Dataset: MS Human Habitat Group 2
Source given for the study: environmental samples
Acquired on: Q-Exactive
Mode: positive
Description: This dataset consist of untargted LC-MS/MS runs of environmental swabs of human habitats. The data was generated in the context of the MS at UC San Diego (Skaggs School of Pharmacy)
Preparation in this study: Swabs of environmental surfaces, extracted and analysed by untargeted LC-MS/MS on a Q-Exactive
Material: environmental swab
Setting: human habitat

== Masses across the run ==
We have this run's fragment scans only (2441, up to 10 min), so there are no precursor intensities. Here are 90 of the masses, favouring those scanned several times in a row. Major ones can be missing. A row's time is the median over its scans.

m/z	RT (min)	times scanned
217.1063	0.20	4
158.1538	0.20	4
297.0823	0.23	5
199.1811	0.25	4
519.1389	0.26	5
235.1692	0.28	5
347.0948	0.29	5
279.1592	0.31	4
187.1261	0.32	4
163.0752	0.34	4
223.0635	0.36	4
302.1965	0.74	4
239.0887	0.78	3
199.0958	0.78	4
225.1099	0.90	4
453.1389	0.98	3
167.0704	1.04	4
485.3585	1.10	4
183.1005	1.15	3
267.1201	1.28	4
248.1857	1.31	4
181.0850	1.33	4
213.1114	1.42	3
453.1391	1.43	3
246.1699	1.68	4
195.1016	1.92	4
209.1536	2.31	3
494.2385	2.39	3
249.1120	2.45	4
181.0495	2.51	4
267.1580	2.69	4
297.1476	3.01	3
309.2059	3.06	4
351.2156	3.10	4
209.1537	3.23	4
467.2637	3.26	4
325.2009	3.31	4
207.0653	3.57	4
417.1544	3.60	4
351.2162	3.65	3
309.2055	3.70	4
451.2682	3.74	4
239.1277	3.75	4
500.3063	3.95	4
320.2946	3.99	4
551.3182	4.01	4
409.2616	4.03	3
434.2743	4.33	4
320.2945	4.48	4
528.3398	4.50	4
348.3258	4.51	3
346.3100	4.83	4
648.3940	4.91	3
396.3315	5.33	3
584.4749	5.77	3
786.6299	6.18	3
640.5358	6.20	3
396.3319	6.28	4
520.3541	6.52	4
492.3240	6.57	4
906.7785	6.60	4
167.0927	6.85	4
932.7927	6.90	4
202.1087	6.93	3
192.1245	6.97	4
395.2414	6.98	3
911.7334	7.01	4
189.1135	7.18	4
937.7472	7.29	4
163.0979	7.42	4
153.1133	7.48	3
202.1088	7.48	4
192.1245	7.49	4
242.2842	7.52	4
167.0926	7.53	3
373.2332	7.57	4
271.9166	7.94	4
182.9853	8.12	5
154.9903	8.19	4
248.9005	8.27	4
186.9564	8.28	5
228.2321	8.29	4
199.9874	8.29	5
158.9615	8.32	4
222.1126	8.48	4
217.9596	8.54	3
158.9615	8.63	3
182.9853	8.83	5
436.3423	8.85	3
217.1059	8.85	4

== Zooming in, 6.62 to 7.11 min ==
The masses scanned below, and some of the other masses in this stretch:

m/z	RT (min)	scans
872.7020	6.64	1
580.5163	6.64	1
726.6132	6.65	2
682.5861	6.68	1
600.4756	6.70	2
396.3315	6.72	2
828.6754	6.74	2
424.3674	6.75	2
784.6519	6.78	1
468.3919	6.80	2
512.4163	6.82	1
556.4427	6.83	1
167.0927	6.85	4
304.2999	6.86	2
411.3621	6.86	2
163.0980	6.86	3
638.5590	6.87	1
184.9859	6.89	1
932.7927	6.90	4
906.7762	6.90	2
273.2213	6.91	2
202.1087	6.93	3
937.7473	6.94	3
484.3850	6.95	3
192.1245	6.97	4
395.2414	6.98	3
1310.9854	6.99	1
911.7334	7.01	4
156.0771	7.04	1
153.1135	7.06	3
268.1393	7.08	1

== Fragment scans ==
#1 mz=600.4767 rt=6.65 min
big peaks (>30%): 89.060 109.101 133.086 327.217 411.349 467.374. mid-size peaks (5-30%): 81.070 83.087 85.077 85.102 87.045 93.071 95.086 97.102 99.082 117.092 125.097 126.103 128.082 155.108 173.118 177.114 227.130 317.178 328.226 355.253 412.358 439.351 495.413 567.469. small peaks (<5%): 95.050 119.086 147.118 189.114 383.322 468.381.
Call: Fragments with one fitting formula: 173.118 C9H17O3+, 133.086 C6H13O3+, 128.082 C5H10N3O+, 126.103 C6H12N3+, 109.101 C8H13+, 95.086 C7H11+, 89.060 C4H9O2+, 85.102 C6H13+, 81.070 C6H9+. Possible markers: 133.086 (polyethylene glycol unit), 89.060 (polyethylene glycol unit). No confident formula. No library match.

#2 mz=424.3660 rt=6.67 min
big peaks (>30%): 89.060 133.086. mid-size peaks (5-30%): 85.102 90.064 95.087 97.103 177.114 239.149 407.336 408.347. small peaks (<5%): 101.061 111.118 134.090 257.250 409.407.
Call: Fragments with one fitting formula: 133.086 C6H13O3+, 89.060 C4H9O2+, 85.102 C6H13+. Possible markers: 133.086 (polyethylene glycol unit), 89.060 (polyethylene glycol unit). No confident formula. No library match.

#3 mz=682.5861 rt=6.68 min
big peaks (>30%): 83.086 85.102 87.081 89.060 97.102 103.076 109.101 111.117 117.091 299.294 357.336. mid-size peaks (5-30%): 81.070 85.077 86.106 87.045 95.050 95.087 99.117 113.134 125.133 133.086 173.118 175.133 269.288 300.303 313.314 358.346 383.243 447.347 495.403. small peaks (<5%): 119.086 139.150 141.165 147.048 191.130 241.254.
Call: Tentative composition C37H80NO9+. Estimated probability 0.56.
Peak assignments: 81.070 C6H9+; 83.086 C6H11+; 85.102 C6H13+; 87.045 C4H7O2+; 87.081 C5H11O+; 95.050 C6H7O+; 97.102 C7H13+; 99.117 C7H15+; 103.076 C5H11O2+; 109.101 C8H13+; 111.117 C8H15+; 117.091 C6H13O2+; 119.086 C9H11+; 125.133 C9H17+; 173.118 C9H17O3+; 175.133 C9H19O3+; 299.294 C19H39O2+; 357.336 C22H45O3+; 358.346 C25H44N+

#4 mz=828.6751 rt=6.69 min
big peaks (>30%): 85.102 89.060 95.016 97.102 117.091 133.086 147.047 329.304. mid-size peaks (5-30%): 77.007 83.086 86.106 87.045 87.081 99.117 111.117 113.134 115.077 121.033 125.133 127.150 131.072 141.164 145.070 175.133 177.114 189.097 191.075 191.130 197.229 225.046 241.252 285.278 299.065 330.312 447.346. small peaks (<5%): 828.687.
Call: Tentative composition C44H94NO12+. This scan alone may not settle the call. Estimated probability 0.70.
Peak assignments: 83.086 C6H11+; 85.102 C6H13+; 87.045 C4H7O2+; 87.081 C5H11O+; 97.102 C7H13+; 99.117 C7H15+; 111.117 C8H15+; 117.091 C6H13O2+; 125.133 C9H17+; 141.164 C10H21+; 175.133 C9H19O3+; 241.252 C16H33O+; 285.278 C18H37O2+; 329.304 C20H41O3+; 447.346 C28H47O4+; 828.687 C44H94NO12+ (precursor)

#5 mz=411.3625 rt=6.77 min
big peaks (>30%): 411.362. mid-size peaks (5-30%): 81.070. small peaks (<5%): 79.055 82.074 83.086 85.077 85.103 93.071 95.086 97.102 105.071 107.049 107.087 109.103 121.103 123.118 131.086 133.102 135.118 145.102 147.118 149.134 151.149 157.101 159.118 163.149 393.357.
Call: Tentative composition C29H47O+. Another ion of the same compound would help confirm this. Estimated probability 0.64.
Peak assignments: 81.070 C6H9+; 83.086 C6H11+; 95.086 C7H11+; 97.102 C7H13+; 107.049 C7H7O+; 123.118 C9H15+; 133.102 C10H13+; 145.102 C11H13+; 157.101 C12H13+; 411.362 C29H47O+ (precursor)

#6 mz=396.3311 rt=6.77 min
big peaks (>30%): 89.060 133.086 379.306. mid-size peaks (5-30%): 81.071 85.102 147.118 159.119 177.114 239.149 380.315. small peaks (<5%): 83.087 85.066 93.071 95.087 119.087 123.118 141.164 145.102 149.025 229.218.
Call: [M+NH4]+ of C20H42O6; a weak lead is 2-[2-[2-[2-(2-decoxyethoxy)ethoxy]ethoxy]ethoxy]ethanol, CCCCCCCCCCOCCOCCOCCOCCOCCO or something close to it. Estimated probability 0.52. Likely class: Organooxygen compounds.
Ranked candidates for C20H42O6 [M+NH4]+: 2-[2-[2-[2-(2-decoxyethoxy)ethoxy]ethoxy]ethoxy]ethanol, CCCCCCCCCCOCCOCCOCCOCCOCCO: 31%; CCCCC(C)CCCCOCCOCCOCCOCCOCCO: 6%; CCCCCCC(C)CCOCCOCCOCCOCCOCCO: 5%; CC(C)CCCCCCCOCCOCCOCCOCCOCCO: 4%; CCCCCC(C)CCCOCCOCCOCCOCCOCCO: 4%; something else: 50%
Peak assignments: 81.071 C6H9+; 83.087 C6H11+; 85.102 C6H13+; 89.060 C4H9O2+; 123.118 C9H15+; 133.086 C6H13O3+; 141.164 C10H21+; 147.118 C11H15+; 239.149 C10H23O6+; 379.306 C20H43O6+ loss of NH3

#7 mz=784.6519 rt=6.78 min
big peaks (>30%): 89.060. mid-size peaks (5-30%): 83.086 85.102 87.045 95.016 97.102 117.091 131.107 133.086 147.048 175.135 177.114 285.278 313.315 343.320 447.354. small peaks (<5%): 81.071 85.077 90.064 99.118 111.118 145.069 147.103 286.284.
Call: Tentative composition C42H90NO11+. Estimated probability 0.60.
Peak assignments: 83.086 C6H11+; 85.102 C6H13+; 87.045 C4H7O2+; 97.102 C7H13+; 117.091 C6H13O2+; 131.107 C7H15O2+; 285.278 C18H37O2+; 343.320 C21H43O3+

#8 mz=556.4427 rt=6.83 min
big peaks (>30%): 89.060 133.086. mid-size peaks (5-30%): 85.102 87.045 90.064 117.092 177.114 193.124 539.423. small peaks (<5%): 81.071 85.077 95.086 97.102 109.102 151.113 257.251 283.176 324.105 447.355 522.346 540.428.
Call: Tentative composition C28H62NO9+. The call may need more than this one scan. Estimated probability 0.72.
Ranked candidates for C28H58O9 [M+NH4]+: Octaethylene glycol monododecyl ether, CCCCCCCCCCCCOCCOCCOCCOCCOCCOCCOCCOCCO: 26%; CCCCCCCCCCOCC(C)OCC(C)OCCOCCOCCOCCOCCOCCO: 4%; something else: 70%
Peak assignments: 89.060 C4H9O2+; 97.102 C7H13+; 133.086 C6H13O3+; 177.114 C11H15NO+•

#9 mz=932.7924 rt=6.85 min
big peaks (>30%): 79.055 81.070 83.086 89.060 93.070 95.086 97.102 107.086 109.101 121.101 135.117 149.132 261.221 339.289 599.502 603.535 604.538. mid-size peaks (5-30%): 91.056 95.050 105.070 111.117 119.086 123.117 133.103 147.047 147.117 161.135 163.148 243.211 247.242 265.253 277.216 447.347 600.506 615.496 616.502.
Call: Tentative composition C57H106NO8+.
Peak assignments: 79.055 C6H7+; 81.070 C6H9+; 83.086 C6H11+; 93.070 C7H9+; 95.050 C6H7O+; 95.086 C7H11+; 97.102 C7H13+; 105.070 C8H9+; 107.086 C8H11+; 109.101 C8H13+; 111.117 C8H15+; 119.086 C9H11+; 121.101 C9H13+; 123.117 C9H15+; 135.117 C10H15+; 147.117 C11H15+; 149.132 C11H17+; 163.148 C12H19+; 243.211 C18H27+; 247.242 C18H31+; 261.221 C18H29O+; 265.253 C18H33O+; 277.216 C18H29O2+; 339.289 C21H39O3+; 447.347 C28H47O4+; 599.502 C39H67O4+; 603.535 C39H71O4+

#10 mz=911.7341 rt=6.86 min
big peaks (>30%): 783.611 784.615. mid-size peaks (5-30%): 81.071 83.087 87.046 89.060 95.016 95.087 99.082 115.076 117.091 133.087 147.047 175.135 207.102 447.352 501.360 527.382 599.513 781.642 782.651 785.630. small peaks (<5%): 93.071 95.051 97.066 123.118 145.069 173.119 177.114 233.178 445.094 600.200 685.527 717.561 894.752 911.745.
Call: Tentative composition C55H100NaO8+. Another ion of the same compound would help confirm this.

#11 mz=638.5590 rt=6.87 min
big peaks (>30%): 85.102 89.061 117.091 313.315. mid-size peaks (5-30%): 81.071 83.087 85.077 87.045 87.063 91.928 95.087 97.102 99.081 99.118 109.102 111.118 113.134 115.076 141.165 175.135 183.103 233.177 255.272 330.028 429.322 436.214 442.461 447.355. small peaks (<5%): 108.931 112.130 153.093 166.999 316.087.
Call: Fragments with one fitting formula: 117.091 C6H13O2+, 109.102 C8H13+, 85.102 C6H13+. No confident formula. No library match.

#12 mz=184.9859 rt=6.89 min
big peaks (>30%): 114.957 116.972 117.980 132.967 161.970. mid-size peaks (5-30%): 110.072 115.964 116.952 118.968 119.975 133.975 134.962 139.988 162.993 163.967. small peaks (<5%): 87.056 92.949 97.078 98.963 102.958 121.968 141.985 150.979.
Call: Reads as inorganic or metal-containing ion. Estimated probability 0.80.

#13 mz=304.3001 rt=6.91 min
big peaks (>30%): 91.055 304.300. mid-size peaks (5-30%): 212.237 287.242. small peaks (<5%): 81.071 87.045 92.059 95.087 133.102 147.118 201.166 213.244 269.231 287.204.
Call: Composition C21H38N+; not identified further. This scan alone may not settle the call. Estimated probability 0.97.
Peak assignments: 91.055 C7H7+; 133.102 C10H13+; 212.237 C14H30N+ loss of C7H8; 304.300 C21H38N+ (precursor)

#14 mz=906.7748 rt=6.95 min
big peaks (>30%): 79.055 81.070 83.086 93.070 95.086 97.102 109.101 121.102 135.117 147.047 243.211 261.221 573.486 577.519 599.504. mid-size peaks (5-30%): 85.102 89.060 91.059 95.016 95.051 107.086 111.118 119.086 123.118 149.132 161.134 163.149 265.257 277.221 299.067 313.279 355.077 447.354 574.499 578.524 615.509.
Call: Tentative composition C55H104NO8+.
Peak assignments: 79.055 C6H7+; 81.070 C6H9+; 83.086 C6H11+; 93.070 C7H9+; 95.086 C7H11+; 97.102 C7H13+; 107.086 C8H11+; 109.101 C8H13+; 119.086 C9H11+; 121.102 C9H13+; 135.117 C10H15+; 149.132 C11H17+; 163.149 C12H19+; 243.211 C18H27+; 261.221 C18H29O+; 573.486 C37H65O4+; 577.519 C37H69O4+

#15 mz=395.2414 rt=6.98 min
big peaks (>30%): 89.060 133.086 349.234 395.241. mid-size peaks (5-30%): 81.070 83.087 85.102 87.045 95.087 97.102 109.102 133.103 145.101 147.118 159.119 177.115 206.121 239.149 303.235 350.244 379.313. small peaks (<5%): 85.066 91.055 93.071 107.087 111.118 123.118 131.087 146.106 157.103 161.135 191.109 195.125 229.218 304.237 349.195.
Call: Tentative composition C20H36NaO6+. This scan alone may not settle the call. Estimated probability 0.58.
Peak assignments: 81.070 C6H9+; 85.102 C6H13+; 89.060 C4H9O2+; 91.055 C7H7+; 93.071 C7H9+; 109.102 C8H13+; 123.118 C9H15+; 131.087 C10H11+; 133.086 C6H13O3+; 145.101 C11H13+; 239.149 C10H23O6+; 349.234 C19H34NaO4+ loss of CH2O2; 395.241 C20H36NaO6+ (precursor)

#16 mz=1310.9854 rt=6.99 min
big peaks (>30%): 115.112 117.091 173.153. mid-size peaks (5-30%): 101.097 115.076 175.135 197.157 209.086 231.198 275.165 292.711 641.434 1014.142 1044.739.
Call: Fragments with one fitting formula: 117.091 C6H13O2+, 115.112 C7H15O+. No confident formula. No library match.

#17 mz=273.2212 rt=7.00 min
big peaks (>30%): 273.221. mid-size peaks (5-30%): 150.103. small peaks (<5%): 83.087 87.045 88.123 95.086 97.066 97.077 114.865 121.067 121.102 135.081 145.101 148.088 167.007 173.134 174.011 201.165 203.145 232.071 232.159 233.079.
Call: Tentative composition C19H29O+. This scan alone may not settle the call.

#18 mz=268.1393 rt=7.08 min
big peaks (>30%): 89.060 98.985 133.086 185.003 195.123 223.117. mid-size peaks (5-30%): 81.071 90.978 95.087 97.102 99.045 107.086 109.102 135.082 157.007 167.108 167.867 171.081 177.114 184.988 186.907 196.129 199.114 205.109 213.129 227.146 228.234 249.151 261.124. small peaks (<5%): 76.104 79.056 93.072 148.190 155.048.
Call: Tentative composition C10H22NO7+. The call may need more than this one scan. Estimated probability 0.80.
Peak assignments: 89.060 C4H9O2+; 95.087 C7H11+; 97.102 C7H13+; 107.086 C8H11+; 133.086 C6H13O3+; 195.123 C8H19O5+ loss of C2H3NO2; 223.117 C9H19O6+ loss of CH3NO

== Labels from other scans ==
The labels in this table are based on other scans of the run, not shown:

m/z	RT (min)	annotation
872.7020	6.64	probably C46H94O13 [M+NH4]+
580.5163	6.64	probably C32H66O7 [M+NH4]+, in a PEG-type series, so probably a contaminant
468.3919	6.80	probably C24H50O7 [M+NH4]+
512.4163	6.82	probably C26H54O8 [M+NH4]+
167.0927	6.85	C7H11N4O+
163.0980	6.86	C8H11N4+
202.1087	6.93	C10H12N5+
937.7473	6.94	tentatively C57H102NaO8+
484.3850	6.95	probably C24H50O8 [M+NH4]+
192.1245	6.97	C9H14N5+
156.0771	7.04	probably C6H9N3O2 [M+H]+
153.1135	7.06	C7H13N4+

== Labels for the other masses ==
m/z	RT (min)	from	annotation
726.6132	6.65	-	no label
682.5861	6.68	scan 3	tentatively C37H80NO9+
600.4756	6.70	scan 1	no label
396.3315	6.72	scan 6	tentatively 2-[2-[2-[2-(2-decoxyethoxy)ethoxy]ethoxy]ethoxy]ethanol or an isomer, C20H42O6 [M+NH4]+, usually a lab contaminant
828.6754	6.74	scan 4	tentatively C44H94NO12+
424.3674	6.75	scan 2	no label
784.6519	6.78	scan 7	tentatively C42H90NO11+
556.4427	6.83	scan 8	tentatively C28H62NO9+
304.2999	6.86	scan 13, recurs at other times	probably C21H38N+ (perhaps background, or a peak's tail)
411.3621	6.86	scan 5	tentatively C29H47O+
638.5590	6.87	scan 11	no label
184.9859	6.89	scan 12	probably an inorganic or metal-containing ion
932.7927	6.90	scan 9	tentatively C57H106NO8+
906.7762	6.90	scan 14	tentatively C55H104NO8+
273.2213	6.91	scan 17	tentatively C19H29O+
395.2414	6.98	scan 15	tentatively C20H36NaO6+
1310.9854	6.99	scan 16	no label
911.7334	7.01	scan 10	tentatively C55H100NaO8+
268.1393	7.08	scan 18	tentatively C10H22NO7+